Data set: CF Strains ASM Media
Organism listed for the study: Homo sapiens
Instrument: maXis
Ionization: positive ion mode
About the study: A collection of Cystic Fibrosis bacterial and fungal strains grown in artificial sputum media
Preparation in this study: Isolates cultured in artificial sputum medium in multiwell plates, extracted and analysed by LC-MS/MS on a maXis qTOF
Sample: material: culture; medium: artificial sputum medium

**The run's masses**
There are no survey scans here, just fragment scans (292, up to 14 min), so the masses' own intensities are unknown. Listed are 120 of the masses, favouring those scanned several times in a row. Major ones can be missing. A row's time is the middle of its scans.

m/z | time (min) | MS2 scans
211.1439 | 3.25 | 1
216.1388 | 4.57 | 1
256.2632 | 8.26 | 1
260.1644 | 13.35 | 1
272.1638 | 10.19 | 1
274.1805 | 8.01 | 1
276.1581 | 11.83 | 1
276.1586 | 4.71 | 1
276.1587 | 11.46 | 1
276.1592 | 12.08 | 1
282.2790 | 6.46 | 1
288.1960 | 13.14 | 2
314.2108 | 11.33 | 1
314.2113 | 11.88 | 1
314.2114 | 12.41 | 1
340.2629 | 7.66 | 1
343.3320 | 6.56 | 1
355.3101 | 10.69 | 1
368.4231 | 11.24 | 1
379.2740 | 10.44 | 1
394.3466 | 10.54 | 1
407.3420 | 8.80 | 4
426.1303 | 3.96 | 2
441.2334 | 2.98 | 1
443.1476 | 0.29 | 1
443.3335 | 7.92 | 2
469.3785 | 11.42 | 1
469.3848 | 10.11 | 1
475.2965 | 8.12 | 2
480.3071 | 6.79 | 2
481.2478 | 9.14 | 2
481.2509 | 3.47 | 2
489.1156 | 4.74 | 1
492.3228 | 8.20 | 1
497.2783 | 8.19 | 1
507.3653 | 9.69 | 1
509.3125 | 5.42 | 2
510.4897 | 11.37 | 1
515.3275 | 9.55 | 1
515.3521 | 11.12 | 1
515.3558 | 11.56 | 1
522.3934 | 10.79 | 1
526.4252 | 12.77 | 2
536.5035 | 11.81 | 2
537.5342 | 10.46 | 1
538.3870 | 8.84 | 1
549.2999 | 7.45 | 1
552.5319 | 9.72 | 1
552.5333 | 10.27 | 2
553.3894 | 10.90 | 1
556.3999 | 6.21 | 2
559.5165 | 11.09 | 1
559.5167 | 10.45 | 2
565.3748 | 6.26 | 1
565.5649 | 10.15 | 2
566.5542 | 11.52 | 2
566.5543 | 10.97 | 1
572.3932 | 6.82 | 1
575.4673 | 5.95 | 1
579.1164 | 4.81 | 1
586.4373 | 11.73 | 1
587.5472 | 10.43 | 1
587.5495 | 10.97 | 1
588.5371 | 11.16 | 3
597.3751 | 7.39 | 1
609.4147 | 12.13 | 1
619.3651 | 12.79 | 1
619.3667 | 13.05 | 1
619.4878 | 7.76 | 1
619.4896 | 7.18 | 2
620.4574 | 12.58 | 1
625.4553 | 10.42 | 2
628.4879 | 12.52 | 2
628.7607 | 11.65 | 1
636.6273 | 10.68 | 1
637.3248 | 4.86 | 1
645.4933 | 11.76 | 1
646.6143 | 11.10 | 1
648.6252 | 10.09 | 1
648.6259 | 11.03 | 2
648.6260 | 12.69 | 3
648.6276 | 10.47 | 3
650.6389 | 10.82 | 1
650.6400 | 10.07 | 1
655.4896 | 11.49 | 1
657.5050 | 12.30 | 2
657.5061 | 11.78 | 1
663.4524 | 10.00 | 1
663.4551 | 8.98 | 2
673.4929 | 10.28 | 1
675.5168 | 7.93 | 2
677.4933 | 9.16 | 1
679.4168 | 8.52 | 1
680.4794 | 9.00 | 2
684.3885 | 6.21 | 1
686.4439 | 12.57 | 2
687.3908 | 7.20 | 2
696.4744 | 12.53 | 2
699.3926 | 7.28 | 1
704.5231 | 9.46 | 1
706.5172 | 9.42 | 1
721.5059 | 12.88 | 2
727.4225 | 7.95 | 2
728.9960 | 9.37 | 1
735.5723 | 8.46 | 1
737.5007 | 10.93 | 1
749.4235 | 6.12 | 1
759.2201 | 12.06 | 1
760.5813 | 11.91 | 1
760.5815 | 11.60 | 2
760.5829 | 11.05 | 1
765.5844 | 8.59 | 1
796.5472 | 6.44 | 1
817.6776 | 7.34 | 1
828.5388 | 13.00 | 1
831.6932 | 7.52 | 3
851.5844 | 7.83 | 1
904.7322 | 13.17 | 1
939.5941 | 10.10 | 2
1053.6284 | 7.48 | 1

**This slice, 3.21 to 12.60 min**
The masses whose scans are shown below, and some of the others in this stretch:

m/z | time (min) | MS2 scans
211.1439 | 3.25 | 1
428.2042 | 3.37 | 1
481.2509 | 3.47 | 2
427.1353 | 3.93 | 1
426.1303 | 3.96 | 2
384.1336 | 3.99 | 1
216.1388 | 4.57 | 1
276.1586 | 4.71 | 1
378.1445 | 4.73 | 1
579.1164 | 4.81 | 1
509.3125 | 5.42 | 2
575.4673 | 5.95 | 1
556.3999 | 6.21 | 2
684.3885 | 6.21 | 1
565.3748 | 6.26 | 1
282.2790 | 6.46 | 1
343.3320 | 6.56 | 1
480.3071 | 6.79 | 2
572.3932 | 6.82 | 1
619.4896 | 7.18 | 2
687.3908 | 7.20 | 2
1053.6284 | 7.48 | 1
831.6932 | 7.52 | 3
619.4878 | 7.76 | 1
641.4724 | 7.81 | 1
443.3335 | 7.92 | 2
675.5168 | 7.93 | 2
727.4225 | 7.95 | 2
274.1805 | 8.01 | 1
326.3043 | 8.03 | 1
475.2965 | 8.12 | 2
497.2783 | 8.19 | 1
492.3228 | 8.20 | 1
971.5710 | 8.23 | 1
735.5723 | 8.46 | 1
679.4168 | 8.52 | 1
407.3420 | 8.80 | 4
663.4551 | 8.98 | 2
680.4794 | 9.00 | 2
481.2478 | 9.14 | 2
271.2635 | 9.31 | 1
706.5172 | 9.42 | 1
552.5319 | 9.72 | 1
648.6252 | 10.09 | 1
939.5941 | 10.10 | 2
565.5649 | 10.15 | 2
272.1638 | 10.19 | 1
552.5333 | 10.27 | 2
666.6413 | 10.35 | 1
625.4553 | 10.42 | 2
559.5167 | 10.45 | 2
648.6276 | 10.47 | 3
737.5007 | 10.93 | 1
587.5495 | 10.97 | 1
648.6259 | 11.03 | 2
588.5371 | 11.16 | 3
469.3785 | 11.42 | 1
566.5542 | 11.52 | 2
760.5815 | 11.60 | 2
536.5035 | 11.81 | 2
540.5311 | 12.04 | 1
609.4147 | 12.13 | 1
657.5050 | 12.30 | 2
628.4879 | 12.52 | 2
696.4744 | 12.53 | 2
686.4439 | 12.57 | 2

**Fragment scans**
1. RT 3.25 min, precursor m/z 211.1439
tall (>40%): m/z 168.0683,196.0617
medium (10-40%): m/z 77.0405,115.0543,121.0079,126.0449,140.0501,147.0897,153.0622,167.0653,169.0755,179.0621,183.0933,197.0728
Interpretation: Best ion formula, uncertain: C11H19N2O2+. Much of the strong signal is not assigned to this ion.

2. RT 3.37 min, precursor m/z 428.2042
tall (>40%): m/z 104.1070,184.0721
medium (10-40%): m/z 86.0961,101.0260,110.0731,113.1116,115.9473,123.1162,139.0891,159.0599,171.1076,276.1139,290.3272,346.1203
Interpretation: Low-mass fragments fit 104.1070 C5H14NO+, 86.0961 C5H12N+.

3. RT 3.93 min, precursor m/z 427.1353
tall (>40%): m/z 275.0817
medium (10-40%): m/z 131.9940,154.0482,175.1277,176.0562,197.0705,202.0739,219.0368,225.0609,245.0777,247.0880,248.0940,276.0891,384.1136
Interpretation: Candidate ion formulas, none certain: C18H23N2O10+, score 0.28.

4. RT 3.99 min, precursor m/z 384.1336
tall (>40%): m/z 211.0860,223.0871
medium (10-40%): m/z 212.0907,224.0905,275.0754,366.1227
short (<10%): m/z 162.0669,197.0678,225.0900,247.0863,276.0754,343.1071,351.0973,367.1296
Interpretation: Neutral losses: H2O to 366.1227.

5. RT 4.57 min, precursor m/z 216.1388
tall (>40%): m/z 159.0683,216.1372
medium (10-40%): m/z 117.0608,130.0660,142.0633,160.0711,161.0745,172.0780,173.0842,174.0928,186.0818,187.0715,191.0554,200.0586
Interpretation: C14H18NO+; most likely C14H17NO as [M+H]+. No structure assigned. Likely class: Quinolines and derivatives.
Peak assignments: m/z 130.0660 C9H8N+ (loss of C5H10O); m/z 174.0928 C11H12NO+ (loss of C3H6); m/z 216.1372 precursor
Structure candidates for C14H17NO [M+H]+, most likely first: 0.11 Pseudane V, CCCCCc1cc(=O)c2ccccc2[nH]1; 0.04 2-isopentylquinoline-4-one, CC(C)CCc1cc(=O)c2ccccc2[nH]1; 0.85 something else

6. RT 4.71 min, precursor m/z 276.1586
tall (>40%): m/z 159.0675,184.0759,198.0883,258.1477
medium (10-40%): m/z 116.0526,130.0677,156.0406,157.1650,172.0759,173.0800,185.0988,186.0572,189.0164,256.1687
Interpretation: Neutral losses: H2O to 258.1477.

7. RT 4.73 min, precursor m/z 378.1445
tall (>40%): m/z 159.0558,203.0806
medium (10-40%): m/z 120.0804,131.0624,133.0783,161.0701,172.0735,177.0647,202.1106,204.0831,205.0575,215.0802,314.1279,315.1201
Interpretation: Neutral losses: CH2O2 + H2O to 314.1279, C6H8O6 to 202.1106.

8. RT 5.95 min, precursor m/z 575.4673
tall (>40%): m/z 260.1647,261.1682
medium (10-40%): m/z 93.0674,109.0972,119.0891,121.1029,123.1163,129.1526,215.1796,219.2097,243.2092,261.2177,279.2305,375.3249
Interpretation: Best ion formula, uncertain: C36H63O5+. Much of the strong signal is not assigned to this ion.

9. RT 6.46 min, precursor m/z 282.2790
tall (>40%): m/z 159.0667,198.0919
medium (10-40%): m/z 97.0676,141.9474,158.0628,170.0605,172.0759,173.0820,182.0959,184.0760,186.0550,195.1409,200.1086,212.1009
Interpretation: Best ion formula, uncertain: C18H36NO+. Much of the strong signal is not assigned to this ion.

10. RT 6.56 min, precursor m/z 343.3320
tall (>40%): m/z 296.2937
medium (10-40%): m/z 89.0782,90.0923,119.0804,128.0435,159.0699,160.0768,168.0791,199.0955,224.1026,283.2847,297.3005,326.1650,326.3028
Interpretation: Best ion formula, uncertain: C20H43N2O2+.
Peak assignments: m/z 90.0923 C4H12NO+; m/z 119.0804 C4H11N2O2+; m/z 296.2937 C19H38NO+ (loss of CH5NO); m/z 326.3028 C20H40NO2+ (loss of NH3)

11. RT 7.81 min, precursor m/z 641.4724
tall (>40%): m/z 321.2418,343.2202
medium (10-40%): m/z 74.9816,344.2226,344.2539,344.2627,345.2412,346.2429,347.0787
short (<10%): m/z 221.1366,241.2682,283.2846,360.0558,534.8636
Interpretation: Best ion formula, uncertain: C38H66NaO6+. This scan alone may not settle the call. Much of the strong signal is not assigned to this ion.

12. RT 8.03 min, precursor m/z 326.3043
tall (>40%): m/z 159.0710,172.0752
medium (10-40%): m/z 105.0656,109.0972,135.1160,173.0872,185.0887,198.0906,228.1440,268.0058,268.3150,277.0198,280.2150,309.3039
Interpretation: Best ion formula, uncertain: C20H40NO2+. Much of the strong signal is not assigned to this ion.

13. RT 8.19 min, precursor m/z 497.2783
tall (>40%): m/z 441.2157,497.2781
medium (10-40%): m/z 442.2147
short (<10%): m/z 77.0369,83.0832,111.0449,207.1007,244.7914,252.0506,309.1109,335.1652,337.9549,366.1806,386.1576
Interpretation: Best ion formula, uncertain: C28H43NaO4P+. Another ion of the same compound would help confirm this.

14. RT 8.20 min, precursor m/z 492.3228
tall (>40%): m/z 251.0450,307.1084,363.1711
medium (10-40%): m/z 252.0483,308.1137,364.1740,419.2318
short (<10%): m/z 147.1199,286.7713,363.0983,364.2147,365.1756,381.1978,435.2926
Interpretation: Tentatively bis(2,4-ditert-butylphenyl) hydrogen phosphate, CC(C)(C)c1ccc(OP(=O)(O)Oc2ccc(C(C)(C)C)cc2C(C)(C)C)c(C(C)(C)C)c1 (C28H43O4P, [M+NH4]+). Likely class: Organic phosphoric acids and derivatives.
Peak assignments: m/z 251.0450 C12H12O4P+; m/z 307.1084 C16H20O4P+; m/z 363.1711 C20H28O4P+; m/z 419.2318 C24H36O4P+ (loss of C4H11N)
Structure candidates for C28H43O4P [M+NH4]+, most likely first: 0.59 bis(2,4-ditert-butylphenyl) hydrogen phosphate, CC(C)(C)c1ccc(OP(=O)(O)Oc2ccc(C(C)(C)C)cc2C(C)(C)C)c(C(C)(C)C)c1; 0.04 bis(2,6-ditert-butylphenyl) hydrogen phosphate, CC(C)(C)c1cccc(C(C)(C)C)c1OP(=O)(O)Oc1c(C(C)(C)C)cccc1C(C)(C)C; 0.03 bis(3,5-ditert-butylphenyl) hydrogen phosphate, CC(C)(C)c1cc(OP(=O)(O)Oc2cc(C(C)(C)C)cc(C(C)(C)C)c2)cc(C(C)(C)C)c1; 0.34 something else

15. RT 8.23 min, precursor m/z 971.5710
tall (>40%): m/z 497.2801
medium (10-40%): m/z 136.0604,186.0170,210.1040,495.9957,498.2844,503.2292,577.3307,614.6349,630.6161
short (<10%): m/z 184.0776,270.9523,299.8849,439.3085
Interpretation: Comes out with scan 14, and together they fit one molecule, C28H43O4P, as [M+NH4]+ there and [2M+Na]+ here. Tentatively bis(2,4-ditert-butylphenyl) hydrogen phosphate, CC(C)(C)c1ccc(OP(=O)(O)Oc2ccc(C(C)(C)C)cc2C(C)(C)C)c(C(C)(C)C)c1 (C28H43O4P, [2M+Na]+). Likely class: Organic phosphoric acids and derivatives. Another ion of the same compound would help confirm this.
Peak assignments: m/z 270.9523 C7H6NaO6P2+

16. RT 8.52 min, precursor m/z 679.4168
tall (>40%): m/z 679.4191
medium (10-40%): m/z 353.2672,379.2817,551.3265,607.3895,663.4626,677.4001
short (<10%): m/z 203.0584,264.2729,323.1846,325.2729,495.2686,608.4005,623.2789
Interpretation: Best ion formula, uncertain: C39H60NaO8+. Another ion of the same compound would help confirm this.
Peak assignments: m/z 495.2686 C28H40NaO6+; m/z 679.4191 precursor

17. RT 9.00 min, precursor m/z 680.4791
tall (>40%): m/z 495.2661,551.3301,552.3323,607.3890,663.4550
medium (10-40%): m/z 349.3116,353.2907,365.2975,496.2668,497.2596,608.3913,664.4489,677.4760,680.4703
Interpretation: Best ion formula, uncertain: C42H67NO4P+. Likely class: Organic phosphoric acids and derivatives.
Peak assignments: m/z 495.2661 C30H40O4P+; m/z 551.3301 C34H48O4P+; m/z 607.3890 C38H56O4P+ (loss of C4H11N); m/z 608.3913 C37H55NO4P+ (loss of C5H12); m/z 663.4550 C42H64O4P+ (loss of NH3); m/z 664.4489 C41H63NO4P+ (loss of CH4)

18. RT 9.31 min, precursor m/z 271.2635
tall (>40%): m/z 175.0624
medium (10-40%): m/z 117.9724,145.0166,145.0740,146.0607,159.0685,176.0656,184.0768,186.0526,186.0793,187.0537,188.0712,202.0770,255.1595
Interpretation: Best ion formula, uncertain: C17H35O2+. Much of the strong signal is not assigned to this ion.

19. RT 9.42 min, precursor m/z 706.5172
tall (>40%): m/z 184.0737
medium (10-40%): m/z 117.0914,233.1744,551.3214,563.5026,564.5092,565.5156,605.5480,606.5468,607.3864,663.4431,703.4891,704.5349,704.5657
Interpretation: Candidate ion formulas, none certain: C41H73NO6P+, score 0.28.

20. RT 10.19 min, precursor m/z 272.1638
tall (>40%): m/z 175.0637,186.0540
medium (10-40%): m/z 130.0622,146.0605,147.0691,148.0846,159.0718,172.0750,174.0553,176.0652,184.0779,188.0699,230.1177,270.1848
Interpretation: C17H22NO2+; most likely C17H21NO2 as [M+H]+. No structure assigned.
Peak assignments: m/z 146.0605 C9H8NO+; m/z 172.0750 C11H10NO+; m/z 174.0553 C10H8NO2+ (loss of C7H14); m/z 186.0540 C11H8NO2+ (loss of C6H14); m/z 188.0699 C11H10NO2+ (loss of C6H12); m/z 230.1177 C14H16NO2+ (loss of C3H6)

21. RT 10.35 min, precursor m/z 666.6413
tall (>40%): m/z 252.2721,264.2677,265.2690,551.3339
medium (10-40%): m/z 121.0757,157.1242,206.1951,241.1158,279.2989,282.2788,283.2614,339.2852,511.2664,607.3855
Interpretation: Probably Cer 42:1;O3, C42H83NO4, as [M+H]+. Much of the strong signal is not assigned to this ion.

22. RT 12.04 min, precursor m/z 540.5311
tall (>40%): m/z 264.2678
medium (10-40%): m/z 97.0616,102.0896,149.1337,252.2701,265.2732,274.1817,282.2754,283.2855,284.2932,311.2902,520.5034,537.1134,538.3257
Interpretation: Low-mass fragments fit 149.1337 C11H17+.

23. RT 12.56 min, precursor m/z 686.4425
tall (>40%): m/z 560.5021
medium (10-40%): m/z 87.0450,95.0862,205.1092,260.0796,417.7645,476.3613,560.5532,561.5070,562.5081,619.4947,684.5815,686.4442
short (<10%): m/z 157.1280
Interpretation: Low-mass fragments fit 95.0862 C7H11+, 87.0450 C4H7O2+.

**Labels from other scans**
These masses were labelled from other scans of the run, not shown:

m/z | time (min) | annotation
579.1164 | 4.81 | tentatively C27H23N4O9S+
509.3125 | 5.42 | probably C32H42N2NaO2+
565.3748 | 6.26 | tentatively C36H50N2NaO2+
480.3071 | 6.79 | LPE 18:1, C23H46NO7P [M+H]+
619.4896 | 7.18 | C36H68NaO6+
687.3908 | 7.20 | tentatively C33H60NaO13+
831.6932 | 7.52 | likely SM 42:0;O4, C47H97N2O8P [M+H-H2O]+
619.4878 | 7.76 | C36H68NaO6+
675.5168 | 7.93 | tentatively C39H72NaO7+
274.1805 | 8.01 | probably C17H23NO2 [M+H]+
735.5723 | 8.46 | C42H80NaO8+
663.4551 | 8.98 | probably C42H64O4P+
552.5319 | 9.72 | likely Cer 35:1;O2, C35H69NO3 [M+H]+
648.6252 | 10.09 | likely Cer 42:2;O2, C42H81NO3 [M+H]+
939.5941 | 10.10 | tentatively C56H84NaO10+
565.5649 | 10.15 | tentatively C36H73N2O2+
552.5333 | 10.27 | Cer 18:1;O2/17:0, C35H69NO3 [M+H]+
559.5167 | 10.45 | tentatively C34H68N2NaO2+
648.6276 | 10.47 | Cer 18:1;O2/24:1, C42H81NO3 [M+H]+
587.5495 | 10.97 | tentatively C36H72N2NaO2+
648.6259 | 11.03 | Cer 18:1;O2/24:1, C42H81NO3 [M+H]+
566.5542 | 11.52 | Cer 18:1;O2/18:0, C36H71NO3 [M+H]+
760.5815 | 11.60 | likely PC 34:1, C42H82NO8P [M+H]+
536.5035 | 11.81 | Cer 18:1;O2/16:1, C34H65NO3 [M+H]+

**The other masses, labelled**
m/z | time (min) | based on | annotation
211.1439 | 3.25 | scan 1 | tentatively C11H19N2O2+ (the spectrum may be mixed)
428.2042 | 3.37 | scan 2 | no label
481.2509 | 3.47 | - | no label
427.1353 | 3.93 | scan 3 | no label
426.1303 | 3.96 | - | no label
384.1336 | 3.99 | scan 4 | no label
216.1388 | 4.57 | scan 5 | probably C14H17NO [M+H]+
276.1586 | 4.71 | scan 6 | no label
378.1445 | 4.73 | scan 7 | no label
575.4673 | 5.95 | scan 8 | tentatively C36H63O5+ (the spectrum may be mixed)
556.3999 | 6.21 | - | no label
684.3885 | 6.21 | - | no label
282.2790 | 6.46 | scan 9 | tentatively C18H36NO+ (the spectrum may be mixed)
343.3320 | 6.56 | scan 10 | tentatively C20H43N2O2+
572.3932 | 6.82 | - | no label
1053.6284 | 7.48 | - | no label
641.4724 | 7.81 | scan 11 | tentatively C38H66NaO6+ (the spectrum may be mixed)
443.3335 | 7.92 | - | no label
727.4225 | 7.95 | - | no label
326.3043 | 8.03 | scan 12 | tentatively C20H40NO2+ (the spectrum may be mixed)
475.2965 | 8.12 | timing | probably [M+H]+ of the molecule that gives 492.3228 (C28H43O4P), usually a lab contaminant
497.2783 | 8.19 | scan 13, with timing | probably [M+Na]+ of the molecule that gives 492.3228 (C28H43O4P), usually a lab contaminant
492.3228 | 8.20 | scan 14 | tentatively bis(2,4-ditert-butylphenyl) hydrogen phosphate, C28H43O4P [M+NH4]+, usually a lab contaminant
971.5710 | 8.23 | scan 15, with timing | probably [2M+Na]+ of the molecule that gives 492.3228 (C28H43O4P), usually a lab contaminant
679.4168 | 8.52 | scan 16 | tentatively C39H60NaO8+
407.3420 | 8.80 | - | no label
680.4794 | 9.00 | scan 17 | tentatively C42H67NO4P+
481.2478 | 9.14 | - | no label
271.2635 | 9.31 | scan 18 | tentatively C17H35O2+ (the spectrum may be mixed)
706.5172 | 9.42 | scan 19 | no label
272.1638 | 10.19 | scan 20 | probably C17H21NO2 [M+H]+
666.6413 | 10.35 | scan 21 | likely Cer 42:1;O3, C42H83NO4 [M+H]+ (the spectrum may be mixed)
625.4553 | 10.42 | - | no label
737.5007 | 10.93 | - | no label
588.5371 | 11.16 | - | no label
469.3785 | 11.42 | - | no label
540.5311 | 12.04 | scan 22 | no label
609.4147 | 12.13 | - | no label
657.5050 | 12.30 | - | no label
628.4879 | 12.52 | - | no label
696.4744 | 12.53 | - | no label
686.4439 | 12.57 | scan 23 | no label

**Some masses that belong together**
- At 8.20 min, 4 masses probably come from one molecule, tentatively bis(2,4-ditert-butylphenyl) hydrogen phosphate (C28H43O4P), usually a lab contaminant: 492.3228 [M+NH4]+, 475.2965 [M+H]+, 497.2783 [M+Na]+ and 971.5710 [2M+Na]+.